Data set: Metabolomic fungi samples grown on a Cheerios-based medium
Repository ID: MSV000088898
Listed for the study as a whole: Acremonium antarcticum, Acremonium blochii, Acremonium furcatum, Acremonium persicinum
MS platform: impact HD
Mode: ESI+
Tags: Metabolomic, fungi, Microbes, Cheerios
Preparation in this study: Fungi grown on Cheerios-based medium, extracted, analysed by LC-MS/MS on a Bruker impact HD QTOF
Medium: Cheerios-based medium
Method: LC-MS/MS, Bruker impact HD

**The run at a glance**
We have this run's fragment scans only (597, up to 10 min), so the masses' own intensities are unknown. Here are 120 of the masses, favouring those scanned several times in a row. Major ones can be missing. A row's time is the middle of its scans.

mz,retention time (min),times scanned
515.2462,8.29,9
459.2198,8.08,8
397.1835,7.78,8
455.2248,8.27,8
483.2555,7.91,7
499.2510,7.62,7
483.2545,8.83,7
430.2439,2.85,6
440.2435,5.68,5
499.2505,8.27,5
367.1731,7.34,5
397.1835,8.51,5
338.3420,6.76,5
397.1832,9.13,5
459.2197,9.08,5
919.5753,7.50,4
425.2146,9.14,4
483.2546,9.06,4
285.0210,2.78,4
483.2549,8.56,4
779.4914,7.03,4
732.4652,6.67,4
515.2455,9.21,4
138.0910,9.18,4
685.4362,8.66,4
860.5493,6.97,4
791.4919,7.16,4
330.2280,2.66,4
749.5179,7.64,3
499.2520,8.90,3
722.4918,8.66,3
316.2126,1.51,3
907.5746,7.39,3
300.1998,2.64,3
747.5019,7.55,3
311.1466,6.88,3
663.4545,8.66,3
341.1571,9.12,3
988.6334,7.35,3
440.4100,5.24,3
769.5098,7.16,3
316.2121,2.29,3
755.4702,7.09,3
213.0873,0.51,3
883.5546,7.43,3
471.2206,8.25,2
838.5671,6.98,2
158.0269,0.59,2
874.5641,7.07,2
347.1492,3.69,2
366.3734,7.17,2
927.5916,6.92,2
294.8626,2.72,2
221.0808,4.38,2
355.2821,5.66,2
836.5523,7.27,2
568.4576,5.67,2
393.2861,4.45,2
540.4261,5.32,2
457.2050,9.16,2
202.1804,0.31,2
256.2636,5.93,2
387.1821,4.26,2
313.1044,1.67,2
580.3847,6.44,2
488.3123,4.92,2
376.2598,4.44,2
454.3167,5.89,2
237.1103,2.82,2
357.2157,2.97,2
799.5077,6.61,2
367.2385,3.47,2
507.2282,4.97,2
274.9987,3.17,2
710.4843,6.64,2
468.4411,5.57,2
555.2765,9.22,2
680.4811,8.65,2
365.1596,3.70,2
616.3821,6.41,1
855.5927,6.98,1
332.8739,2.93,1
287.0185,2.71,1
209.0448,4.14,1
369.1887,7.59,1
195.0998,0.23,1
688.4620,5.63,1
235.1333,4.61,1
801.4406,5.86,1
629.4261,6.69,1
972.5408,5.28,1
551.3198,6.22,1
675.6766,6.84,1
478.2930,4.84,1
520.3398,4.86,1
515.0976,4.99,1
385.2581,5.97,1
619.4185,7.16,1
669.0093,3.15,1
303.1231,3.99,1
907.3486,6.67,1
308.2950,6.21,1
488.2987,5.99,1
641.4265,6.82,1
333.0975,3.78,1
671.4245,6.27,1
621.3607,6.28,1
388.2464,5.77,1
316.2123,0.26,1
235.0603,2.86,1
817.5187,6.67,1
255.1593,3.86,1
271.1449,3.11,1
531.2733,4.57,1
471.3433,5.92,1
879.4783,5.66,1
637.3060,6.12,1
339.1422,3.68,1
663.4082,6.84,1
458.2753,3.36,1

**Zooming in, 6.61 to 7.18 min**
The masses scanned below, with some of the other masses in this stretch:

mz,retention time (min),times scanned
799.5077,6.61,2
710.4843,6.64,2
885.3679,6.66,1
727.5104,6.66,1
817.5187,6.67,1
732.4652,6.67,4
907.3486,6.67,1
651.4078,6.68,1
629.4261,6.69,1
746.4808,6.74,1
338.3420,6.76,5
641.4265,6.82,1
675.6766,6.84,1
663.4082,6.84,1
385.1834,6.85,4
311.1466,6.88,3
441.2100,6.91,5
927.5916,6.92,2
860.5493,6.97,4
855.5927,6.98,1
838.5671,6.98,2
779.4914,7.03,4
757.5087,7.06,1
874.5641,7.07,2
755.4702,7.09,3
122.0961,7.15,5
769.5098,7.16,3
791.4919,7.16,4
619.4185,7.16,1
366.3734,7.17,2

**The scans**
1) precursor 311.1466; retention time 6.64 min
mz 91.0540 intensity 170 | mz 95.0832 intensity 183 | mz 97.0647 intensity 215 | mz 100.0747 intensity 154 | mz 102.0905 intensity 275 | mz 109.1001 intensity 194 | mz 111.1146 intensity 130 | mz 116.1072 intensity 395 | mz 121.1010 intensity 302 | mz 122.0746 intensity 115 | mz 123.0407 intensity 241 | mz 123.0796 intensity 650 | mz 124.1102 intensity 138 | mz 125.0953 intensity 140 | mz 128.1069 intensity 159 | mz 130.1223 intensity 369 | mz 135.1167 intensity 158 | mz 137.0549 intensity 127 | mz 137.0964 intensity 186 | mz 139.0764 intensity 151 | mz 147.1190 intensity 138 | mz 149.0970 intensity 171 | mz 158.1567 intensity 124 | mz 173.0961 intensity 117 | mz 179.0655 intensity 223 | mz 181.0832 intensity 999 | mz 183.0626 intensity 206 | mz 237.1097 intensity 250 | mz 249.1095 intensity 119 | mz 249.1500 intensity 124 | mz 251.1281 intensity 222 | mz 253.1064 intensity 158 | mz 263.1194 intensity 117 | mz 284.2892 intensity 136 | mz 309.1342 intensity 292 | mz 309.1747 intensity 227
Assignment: Tentative composition C14H24NaO6+. (p = 0.55).
Fragment ions:
- 251.1281: C14H19O4+
- 249.1095: C12H18NaO4+ (loss of C2H6O2)
- 237.1097: C11H18NaO4+ (loss of C3H6O2)
- 183.0626: C7H12NaO4+ (loss of C7H12O2)
- 181.0832: C8H14NaO3+ (loss of C6H10O3)
- 173.0961: C12H13O+
- 149.0970: C10H13O+
- 137.0964: C9H13O+ (loss of C5H11NaO5)
- 135.1167: C10H15+ (loss of C4H9NaO6)
- 125.0953: C8H13O+ (loss of C6H11NaO5)
- 121.1010: C9H13+ (loss of C5H11NaO6)
- 97.0647: C6H9O+
- 91.0540: C7H7+

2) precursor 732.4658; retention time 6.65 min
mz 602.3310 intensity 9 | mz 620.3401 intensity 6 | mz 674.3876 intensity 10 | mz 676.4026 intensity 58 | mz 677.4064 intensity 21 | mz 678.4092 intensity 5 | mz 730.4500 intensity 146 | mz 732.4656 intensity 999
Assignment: Mass differences fit C4H8 to 676.4026. Tentative formulas, best first: C39H67NNaO10+, score 0.49. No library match.

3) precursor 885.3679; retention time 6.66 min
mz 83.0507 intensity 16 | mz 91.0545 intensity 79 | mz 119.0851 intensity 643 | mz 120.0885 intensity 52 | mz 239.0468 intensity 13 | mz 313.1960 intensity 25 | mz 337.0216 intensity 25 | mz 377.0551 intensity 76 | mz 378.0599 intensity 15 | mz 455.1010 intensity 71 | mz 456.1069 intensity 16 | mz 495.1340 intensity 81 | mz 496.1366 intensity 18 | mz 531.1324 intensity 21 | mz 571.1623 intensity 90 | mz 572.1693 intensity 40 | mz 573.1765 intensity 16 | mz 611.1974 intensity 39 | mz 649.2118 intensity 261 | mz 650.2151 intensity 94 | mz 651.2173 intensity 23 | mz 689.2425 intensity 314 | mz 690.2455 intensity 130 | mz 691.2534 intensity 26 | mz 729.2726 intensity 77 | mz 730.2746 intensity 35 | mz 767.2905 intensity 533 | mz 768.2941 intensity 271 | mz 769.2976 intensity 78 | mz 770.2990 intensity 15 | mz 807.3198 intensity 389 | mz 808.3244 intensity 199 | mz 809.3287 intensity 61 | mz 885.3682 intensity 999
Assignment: Tentatively CC(C)(c1ccccc1)c1ccc(OP2(=O)OCC3(CO2)COP(=O)(Oc2ccc(C(C)(C)c4ccccc4)cc2C(C)(C)c2ccccc2)OC3)c(C(C)(C)c2ccccc2)c1 (C53H58O8P2, [M+H]+). (p = 0.55).
Candidates for C53H58O8P2 [M+H]+, with the chance of each:
- 0.55 CC(C)(c1ccccc1)c1ccc(OP2(=O)OCC3(CO2)COP(=O)(Oc2ccc(C(C)(C)c4ccccc4)cc2C(C)(C)c2ccccc2)OC3)c(C(C)(C)c2ccccc2)c1
- 0.45 something else
Fragment ions:
- 885.3682: precursor
- 807.3198: C47H53O8P2+ (loss of C6H6)
- 729.2726: C41H47O8P2+ (loss of C12H12)
- 691.2534: C45H41O3P2+ (loss of C8H18O5)
- 689.2425: C38H43O8P2+ (loss of C15H16)
- 455.1010: C20H25O8P2+
- 377.0551: C14H19O8P2+
- 119.0851: C9H11+
- 91.0545: C7H7+

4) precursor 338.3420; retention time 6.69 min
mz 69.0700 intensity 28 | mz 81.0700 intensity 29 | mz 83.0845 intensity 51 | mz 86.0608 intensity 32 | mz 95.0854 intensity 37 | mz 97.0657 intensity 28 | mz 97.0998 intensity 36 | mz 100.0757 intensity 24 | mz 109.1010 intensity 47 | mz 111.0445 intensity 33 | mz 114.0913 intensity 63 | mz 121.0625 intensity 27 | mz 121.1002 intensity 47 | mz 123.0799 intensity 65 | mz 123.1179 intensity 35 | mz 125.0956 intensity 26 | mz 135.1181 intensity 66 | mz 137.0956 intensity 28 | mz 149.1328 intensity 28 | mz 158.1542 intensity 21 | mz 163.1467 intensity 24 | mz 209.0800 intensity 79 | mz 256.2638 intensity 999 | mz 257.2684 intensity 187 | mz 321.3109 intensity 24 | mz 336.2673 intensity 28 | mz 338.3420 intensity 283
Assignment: Likely formula C22H43NO ([M+H]+, ion C22H44NO+). (p = 0.80). Likely class: Fatty Acyls.
Candidates for C22H43NO [M+H]+, with the chance of each:
- 0.41 N-cyclohexylhexadecanamide, CCCCCCCCCCCCCCCC(=O)NC1CCCCC1
- 0.59 something else
Fragment ions:
- 338.3420: precursor
- 256.2638: C16H34NO+ (loss of C6H10)
- 121.1002: C9H13+
- 114.0913: C6H12NO+
- 109.1010: C8H13+
- 83.0845: C6H11+

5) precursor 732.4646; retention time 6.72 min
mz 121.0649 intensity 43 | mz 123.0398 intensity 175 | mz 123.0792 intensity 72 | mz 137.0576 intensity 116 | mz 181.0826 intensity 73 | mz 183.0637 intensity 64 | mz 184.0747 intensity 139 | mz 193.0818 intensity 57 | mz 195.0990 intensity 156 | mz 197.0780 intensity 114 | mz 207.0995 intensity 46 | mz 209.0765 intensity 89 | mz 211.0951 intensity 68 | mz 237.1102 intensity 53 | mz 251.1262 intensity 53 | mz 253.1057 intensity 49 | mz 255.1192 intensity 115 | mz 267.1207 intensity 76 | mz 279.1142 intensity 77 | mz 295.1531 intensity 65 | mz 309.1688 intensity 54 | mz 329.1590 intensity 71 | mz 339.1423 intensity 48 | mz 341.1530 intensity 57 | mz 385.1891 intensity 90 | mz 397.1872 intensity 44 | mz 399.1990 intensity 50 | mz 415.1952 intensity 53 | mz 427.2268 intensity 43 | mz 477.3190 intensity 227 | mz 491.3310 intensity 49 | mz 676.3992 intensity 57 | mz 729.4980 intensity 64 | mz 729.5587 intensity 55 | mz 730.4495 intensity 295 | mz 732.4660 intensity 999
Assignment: Fragments with one fitting formula: 121.0649 C8H9O+. No formula scored well. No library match.

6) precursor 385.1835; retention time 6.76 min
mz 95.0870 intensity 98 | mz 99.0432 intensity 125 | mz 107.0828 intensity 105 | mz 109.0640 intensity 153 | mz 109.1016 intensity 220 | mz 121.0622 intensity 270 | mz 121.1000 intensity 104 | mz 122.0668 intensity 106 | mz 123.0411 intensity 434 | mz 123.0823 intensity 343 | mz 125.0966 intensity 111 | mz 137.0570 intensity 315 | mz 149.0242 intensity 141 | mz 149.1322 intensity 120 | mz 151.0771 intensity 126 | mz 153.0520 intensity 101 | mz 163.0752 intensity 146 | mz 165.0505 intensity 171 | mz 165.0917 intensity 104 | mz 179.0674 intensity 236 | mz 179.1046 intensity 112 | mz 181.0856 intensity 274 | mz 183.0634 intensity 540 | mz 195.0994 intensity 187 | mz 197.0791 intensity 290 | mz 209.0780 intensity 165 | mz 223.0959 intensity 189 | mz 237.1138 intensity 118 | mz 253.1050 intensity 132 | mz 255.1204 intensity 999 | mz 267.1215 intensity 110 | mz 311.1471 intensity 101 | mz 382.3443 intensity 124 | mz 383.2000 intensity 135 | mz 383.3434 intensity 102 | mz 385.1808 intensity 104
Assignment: Fragments with one fitting formula: 149.1322 C11H17+, 109.1016 C8H13+. No formula scored well. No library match.

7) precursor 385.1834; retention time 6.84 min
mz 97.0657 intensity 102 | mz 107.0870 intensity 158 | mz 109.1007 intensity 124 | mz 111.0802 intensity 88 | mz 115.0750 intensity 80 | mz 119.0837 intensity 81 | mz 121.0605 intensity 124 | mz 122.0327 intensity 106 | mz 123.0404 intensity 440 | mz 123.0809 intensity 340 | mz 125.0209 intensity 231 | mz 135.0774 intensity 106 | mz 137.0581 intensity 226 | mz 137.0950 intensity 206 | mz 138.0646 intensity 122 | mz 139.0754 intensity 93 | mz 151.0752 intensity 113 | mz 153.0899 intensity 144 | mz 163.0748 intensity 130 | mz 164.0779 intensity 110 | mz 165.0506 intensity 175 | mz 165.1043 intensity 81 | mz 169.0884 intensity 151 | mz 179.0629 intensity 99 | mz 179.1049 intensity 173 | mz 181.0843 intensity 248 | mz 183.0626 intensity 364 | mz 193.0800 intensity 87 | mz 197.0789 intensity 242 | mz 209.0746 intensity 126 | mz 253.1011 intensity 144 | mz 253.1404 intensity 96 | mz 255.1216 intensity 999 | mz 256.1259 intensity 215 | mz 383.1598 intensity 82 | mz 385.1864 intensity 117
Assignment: Fragments with one fitting formula: 139.0754 C8H11O2+, 115.0750 C6H11O2+, 111.0802 C7H11O+, 109.1007 C8H13+. No formula scored well. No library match.

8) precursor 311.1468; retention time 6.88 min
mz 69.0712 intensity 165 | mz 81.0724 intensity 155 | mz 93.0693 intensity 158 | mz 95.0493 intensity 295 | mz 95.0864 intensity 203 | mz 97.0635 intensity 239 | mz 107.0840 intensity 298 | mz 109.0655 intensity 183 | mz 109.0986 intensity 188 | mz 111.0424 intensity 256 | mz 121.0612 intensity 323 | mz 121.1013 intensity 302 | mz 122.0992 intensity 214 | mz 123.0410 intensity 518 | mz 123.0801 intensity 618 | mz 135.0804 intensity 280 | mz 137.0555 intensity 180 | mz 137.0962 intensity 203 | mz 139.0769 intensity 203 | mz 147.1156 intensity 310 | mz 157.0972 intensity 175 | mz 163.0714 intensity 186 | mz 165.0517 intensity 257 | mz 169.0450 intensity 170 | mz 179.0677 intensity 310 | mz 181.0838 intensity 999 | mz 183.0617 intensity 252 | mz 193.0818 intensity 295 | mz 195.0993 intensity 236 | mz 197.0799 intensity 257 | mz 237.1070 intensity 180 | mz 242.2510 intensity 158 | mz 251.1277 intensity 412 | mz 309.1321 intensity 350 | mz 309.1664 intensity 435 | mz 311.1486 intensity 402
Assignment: Tentative composition C14H24NaO6+. (p = 0.57).
Fragment ions:
- 311.1486: precursor
- 251.1277: C14H19O4+
- 197.0799: C10H13O4+
- 195.0993: C9H16NaO3+ (loss of C5H8O3)
- 181.0838: C8H14NaO3+ (loss of C6H10O3)
- 179.0677: C8H12NaO3+ (loss of C6H12O3)
- 165.0517: C7H10NaO3+ (loss of C7H14O3)
- 137.0962: C9H13O+ (loss of C5H11NaO5)
- 135.0804: C9H11O+
- 121.1013: C9H13+ (loss of C5H11NaO6)
- 111.0424: C4H8NaO2+
- 109.0655: C7H9O+
- 95.0864: C7H11+
- 95.0493: C6H7O+
- 93.0693: C7H9+

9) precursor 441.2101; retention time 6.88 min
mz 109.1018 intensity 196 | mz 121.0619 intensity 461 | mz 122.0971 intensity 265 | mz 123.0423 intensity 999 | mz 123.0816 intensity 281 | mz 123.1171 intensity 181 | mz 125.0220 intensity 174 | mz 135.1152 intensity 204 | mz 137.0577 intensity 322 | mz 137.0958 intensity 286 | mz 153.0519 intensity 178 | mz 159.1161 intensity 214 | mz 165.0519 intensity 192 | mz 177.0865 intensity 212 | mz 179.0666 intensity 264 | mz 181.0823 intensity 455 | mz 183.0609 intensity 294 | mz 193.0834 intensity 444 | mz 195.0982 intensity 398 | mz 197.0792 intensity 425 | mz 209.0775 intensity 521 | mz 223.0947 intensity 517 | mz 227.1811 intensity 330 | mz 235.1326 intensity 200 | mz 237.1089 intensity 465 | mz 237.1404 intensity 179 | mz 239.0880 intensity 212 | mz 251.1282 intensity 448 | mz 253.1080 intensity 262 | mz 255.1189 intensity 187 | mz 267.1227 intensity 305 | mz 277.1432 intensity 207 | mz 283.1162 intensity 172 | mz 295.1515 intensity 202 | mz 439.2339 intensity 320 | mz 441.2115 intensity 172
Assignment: Likely formula C20H34O9 ([M+Na]+, ion C20H34NaO9+). This scan alone may not settle the call. (p = 0.81).
Fragment ions:
- 441.2115: precursor
- 295.1515: C14H24NaO5+ (loss of C6H10O4)
- 267.1227: C14H19O5+
- 251.1282: C14H19O4+
- 239.0880: C10H16NaO5+
- 237.1089: C11H18NaO4+
- 235.1326: C14H19O3+
- 223.0947: C10H16NaO4+
- 209.0775: C9H14NaO4+
- 197.0792: C8H14NaO4+
- 195.0982: C9H16NaO3+
- 193.0834: C9H14NaO3+
- 165.0519: C7H10NaO3+
- 159.1161: C12H15+
- 153.0519: C6H10NaO3+
- 137.0958: C9H13O+
- 123.1171: C9H15+
- 121.0619: C6H10NaO+
- 109.1018: C8H13+

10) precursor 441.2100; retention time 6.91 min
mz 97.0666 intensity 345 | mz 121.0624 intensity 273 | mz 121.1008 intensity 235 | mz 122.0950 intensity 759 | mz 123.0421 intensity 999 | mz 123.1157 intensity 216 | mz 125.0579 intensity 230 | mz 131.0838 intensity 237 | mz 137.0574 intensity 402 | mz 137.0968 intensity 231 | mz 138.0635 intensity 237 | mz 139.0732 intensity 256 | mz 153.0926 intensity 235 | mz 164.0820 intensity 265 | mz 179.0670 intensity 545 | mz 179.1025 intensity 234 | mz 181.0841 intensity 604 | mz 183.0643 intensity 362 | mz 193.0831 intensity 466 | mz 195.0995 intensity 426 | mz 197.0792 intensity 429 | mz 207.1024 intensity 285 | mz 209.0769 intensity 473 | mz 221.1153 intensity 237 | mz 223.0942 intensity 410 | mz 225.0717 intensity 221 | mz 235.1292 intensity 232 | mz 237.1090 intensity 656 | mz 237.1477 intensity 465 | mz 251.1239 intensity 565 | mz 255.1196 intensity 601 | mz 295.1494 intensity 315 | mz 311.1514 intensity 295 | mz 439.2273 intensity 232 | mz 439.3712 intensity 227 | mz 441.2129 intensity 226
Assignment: Likely formula C20H34O9 ([M+Na]+, ion C20H34NaO9+). This scan alone may not settle the call. (p = 0.81).
Fragment ions:
- 441.2129: precursor
- 255.1196: C11H20NaO5+ (loss of C9H14O4)
- 237.1477: C14H21O3+
- 237.1090: C11H18NaO4+
- 223.0942: C10H16NaO4+
- 221.1153: C11H18NaO3+
- 207.1024: C12H15O3+
- 197.0792: C8H14NaO4+
- 195.0995: C9H16NaO3+
- 193.0831: C9H14NaO3+
- 183.0643: C9H11O4+
- 181.0841: C8H14NaO3+
- 179.0670: C8H12NaO3+
- 139.0732: C6H12NaO2+
- 137.0968: C9H13O+
- 125.0579: C5H10NaO2+
- 121.1008: C9H13+
- 121.0624: C6H10NaO+

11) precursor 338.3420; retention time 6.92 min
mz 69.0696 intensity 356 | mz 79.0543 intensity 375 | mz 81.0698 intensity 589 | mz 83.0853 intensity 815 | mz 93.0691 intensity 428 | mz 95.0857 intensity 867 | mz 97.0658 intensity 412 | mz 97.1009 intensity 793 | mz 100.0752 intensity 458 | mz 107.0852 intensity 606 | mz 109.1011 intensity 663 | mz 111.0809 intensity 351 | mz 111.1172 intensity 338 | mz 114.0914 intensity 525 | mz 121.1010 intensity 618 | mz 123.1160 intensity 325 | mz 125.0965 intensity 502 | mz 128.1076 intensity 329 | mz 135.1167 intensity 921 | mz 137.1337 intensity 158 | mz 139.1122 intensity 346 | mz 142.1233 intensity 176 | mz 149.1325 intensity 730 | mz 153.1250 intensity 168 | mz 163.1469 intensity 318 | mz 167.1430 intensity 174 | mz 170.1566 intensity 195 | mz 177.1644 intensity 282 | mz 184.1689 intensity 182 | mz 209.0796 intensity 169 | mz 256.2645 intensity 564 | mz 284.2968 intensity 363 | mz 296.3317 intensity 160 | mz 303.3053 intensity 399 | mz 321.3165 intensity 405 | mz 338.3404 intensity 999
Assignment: Likely formula C22H43NO ([M+H]+, ion C22H44NO+). (p = 0.96). Likely class: Fatty Acyls.
Fragment ions:
- 338.3404: precursor
- 303.3053: C22H39+ (loss of H2O + NH3)
- 296.3317: C20H42N+ (loss of C2H2O)
- 184.1689: C11H22NO+ (loss of C11H22)
- 177.1644: C13H21+
- 167.1430: C11H19O+ (loss of C11H25N)
- 149.1325: C11H17+
- 142.1233: C8H16NO+ (loss of C14H28)
- 139.1122: C9H15O+ (loss of C13H29N)
- 135.1167: C10H15+
- 128.1076: C7H14NO+
- 125.0965: C8H13O+
- 123.1160: C9H15+
- 121.1010: C9H13+
- 114.0914: C6H12NO+
- 111.1172: C8H15+
- 111.0809: C7H11O+
- 109.1011: C8H13+
- 107.0852: C8H11+
- 100.0752: C5H10NO+
- 97.1009: C7H13+
- 95.0857: C7H11+
- 93.0691: C7H9+
- 83.0853: C6H11+
- 81.0698: C6H9+
- 79.0543: C6H7+
- 69.0696: C5H9+

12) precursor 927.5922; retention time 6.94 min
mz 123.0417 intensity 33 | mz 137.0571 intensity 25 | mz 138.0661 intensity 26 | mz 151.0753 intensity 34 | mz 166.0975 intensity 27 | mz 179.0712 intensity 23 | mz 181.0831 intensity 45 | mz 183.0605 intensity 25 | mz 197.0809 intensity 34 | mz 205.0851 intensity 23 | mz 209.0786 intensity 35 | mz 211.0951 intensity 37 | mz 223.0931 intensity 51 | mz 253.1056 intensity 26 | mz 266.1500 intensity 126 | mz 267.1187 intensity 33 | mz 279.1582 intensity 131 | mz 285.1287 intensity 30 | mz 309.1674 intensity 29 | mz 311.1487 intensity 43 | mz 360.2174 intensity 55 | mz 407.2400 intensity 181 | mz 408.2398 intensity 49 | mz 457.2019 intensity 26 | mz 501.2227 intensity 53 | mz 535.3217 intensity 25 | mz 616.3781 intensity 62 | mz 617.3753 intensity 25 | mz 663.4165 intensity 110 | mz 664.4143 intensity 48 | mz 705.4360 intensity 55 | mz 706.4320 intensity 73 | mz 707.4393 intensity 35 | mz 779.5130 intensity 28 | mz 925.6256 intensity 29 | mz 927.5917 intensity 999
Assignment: Fragments with one fitting formula: 166.0975 C8H12N3O+, 151.0753 C9H11O2+, 138.0661 C6H8N3O+. No formula scored well. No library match.

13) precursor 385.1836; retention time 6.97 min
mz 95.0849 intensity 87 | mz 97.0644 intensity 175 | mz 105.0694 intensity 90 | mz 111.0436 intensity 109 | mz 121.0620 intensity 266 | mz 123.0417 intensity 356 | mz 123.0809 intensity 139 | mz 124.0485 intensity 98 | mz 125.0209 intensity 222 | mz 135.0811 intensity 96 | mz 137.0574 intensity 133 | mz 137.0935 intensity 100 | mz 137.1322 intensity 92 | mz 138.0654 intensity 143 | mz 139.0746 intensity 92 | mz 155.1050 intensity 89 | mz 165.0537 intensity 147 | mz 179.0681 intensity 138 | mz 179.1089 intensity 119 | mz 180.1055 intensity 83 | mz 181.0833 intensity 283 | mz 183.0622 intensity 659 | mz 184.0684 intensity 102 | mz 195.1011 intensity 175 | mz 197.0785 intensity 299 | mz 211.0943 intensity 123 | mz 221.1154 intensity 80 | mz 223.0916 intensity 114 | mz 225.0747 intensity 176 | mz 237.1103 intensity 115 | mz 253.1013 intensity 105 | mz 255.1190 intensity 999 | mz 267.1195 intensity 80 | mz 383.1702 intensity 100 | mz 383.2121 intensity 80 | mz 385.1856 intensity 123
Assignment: Tentative composition C17H30NaO8+. (p = 0.60).
Fragment ions:
- 385.1856: precursor
- 267.1195: C12H20NaO5+ (loss of C5H10O3)
- 237.1103: C11H18NaO4+ (loss of C6H12O4)
- 221.1154: C11H18NaO3+ (loss of C6H12O5)
- 211.0943: C9H16NaO4+ (loss of C8H14O4)
- 197.0785: C8H14NaO4+ (loss of C9H16O4)
- 195.1011: C11H15O3+
- 183.0622: C7H12NaO4+
- 181.0833: C8H14NaO3+
- 179.0681: C8H12NaO3+
- 165.0537: C9H9O3+
- 155.1050: C7H16NaO2+
- 139.0746: C8H11O2+
- 137.1322: C10H17+
- 137.0935: C7H14NaO+
- 135.0811: C9H11O+
- 125.0209: C4H6NaO3+
- 121.0620: C6H10NaO+
- 111.0436: C6H7O2+
- 105.0694: C8H9+
- 97.0644: C6H9O+
- 95.0849: C7H11+

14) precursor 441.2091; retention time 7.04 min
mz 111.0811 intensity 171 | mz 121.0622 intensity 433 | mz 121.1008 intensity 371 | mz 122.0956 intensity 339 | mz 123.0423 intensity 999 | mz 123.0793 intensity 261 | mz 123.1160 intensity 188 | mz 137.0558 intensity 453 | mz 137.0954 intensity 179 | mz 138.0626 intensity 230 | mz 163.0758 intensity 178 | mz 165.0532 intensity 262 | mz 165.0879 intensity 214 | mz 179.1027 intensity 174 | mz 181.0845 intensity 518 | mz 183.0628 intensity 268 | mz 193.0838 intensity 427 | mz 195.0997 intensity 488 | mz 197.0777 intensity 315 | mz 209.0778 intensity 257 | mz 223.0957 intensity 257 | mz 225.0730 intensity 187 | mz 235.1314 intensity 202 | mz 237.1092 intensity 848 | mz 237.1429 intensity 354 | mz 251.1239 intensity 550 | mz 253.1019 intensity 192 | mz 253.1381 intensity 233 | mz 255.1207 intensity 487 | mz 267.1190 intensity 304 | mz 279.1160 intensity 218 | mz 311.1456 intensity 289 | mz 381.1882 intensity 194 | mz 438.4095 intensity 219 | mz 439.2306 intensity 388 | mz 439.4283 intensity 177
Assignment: Likely formula C20H34O9 ([M+Na]+, ion C20H34NaO9+). This scan alone may not settle the call. (p = 0.79).
Fragment ions:
- 381.1882: C18H30NaO7+ (loss of C2H4O2)
- 311.1456: C14H24NaO6+ (loss of C6H10O3)
- 255.1207: C11H20NaO5+ (loss of C9H14O4)
- 237.1092: C11H18NaO4+
- 225.0730: C9H14NaO5+
- 223.0957: C12H15O4+
- 209.0778: C9H14NaO4+
- 197.0777: C8H14NaO4+
- 195.0997: C9H16NaO3+
- 193.0838: C9H14NaO3+
- 183.0628: C7H12NaO4+
- 165.0879: C8H14NaO2+
- 163.0758: C10H11O2+
- 137.0954: C9H13O+
- 123.1160: C9H15+
- 121.1008: C9H13+
- 121.0622: C6H10NaO+
- 111.0811: C7H11O+

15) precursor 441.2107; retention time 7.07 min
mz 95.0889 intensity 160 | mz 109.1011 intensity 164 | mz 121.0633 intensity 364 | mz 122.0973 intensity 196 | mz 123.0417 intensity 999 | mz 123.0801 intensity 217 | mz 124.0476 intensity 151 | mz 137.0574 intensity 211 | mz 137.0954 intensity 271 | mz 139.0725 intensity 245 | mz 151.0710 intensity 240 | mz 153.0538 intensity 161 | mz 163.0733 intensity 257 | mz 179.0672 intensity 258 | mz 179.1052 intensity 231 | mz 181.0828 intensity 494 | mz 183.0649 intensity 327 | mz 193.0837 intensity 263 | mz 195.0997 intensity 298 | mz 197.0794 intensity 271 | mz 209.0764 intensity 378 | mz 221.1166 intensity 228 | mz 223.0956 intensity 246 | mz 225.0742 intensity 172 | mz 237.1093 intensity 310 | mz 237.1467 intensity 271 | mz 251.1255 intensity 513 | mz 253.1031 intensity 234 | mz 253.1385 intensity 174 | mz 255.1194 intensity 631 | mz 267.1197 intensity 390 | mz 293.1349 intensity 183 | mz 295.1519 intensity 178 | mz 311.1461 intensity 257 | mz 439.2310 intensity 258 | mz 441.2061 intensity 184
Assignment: Likely formula C20H34O9 ([M+Na]+, ion C20H34NaO9+). This scan alone may not settle the call. (p = 0.74).
Fragment ions:
- 441.2061: precursor
- 311.1461: C14H24NaO6+ (loss of C6H10O3)
- 295.1519: C14H24NaO5+ (loss of C6H10O4)
- 293.1349: C14H22NaO5+ (loss of C6H12O4)
- 267.1197: C12H20NaO5+ (loss of C8H14O4)
- 255.1194: C11H20NaO5+ (loss of C9H14O4)
- 251.1255: C12H20NaO4+ (loss of C8H14O5)
- 237.1467: C12H22NaO3+
- 237.1093: C11H18NaO4+
- 225.0742: C9H14NaO5+
- 223.0956: C12H15O4+
- 221.1166: C13H17O3+
- 195.0997: C9H16NaO3+
- 193.0837: C9H14NaO3+
- 183.0649: C9H11O4+
- 181.0828: C8H14NaO3+
- 179.0672: C8H12NaO3+
- 163.0733: C8H12NaO2+
- 153.0538: C8H9O3+
- 139.0725: C6H12NaO2+
- 137.0954: C9H13O+
- 121.0633: C6H10NaO+
- 109.1011: C8H13+

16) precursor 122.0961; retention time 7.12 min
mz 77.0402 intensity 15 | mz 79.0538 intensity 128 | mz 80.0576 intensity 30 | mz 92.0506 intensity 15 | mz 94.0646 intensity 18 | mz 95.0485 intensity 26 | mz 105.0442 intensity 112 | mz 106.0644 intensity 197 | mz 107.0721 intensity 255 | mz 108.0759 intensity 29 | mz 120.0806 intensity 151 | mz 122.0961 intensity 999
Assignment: Tentative composition C8H12N+. This scan alone may not settle the call. (p = 0.66).
Candidates for C8H11N [M+H]+, with the chance of each:
- 0.24 2,4,6-Trimethylpyridine, Cc1cc(C)nc(C)c1
- 0.03 2,3,6-trimethylpyridine, Cc1ccc(C)c(C)n1
- 0.73 something else
Fragment ions:
- 122.0961: precursor
- 107.0721: C7H9N+•
- 106.0644: C7H8N+ (loss of CH4)
- 94.0646: C6H8N+ (loss of C2H4)
- 79.0538: C6H7+ (loss of C2H5N)

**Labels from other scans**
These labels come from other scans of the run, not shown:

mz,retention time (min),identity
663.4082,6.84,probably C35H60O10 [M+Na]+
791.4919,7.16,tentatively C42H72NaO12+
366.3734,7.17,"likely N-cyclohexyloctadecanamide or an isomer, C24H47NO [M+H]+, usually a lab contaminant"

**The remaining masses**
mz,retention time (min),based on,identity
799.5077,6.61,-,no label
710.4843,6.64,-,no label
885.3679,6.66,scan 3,"tentatively CC(C)(c1ccccc1)c1ccc(OP2(=O)OCC3(CO2)COP(=O)(Oc2ccc(C(C)(C)c4ccccc4)cc2C(C)(C)c2ccccc2)OC3)c(C(C)(C)c2ccccc2)c1, C53H58O8P2 [M+H]+, usually a lab contaminant"
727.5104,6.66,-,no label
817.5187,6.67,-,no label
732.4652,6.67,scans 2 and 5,no label
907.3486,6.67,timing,"probably [M+Na]+ of the molecule that gives 885.3679 (C53H58O8P2), usually a lab contaminant"
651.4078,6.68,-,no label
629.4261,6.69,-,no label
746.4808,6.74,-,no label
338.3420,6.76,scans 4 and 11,probably C22H43NO [M+H]+
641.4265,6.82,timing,probably [M+H]+ of the molecule that gives 663.4082 (C35H60O10)
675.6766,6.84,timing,probably [2M+H]+ of the molecule that gives 338.3420 (C22H43NO)
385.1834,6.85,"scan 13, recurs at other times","tentatively C17H30NaO8+ (perhaps background, or a peak's tail)"
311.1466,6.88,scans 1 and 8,tentatively C14H24NaO6+
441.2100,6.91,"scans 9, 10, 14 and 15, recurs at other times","probably C20H34O9 [M+Na]+ (perhaps background, or a peak's tail)"
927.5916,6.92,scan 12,no label
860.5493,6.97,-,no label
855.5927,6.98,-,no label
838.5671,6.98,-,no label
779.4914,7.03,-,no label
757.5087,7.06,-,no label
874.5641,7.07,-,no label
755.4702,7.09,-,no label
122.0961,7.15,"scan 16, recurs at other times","tentatively C8H12N+ (perhaps background, or a peak's tail)"
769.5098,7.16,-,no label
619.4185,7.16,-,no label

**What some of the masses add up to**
- At 6.66 min, 2 masses probably come from one molecule, tentatively CC(C)(c1ccccc1)c1ccc(OP2(=O)OCC3(CO2)COP(=O)(Oc2ccc(C(C)(C)c4ccccc4)cc2C(C)(C)c2ccccc2)OC3)c(C(C)(C)c2ccccc2)c1 (C53H58O8P2), usually a lab contaminant: 885.3679 [M+H]+ and 907.3486 [M+Na]+.
- At 6.76 min, 2 masses probably come from one molecule, C22H43NO: 338.3420 [M+H]+ and 675.6766 [2M+H]+.
- At 6.84 min, 2 masses probably come from one molecule, C35H60O10: 663.4082 [M+Na]+ and 641.4265 [M+H]+.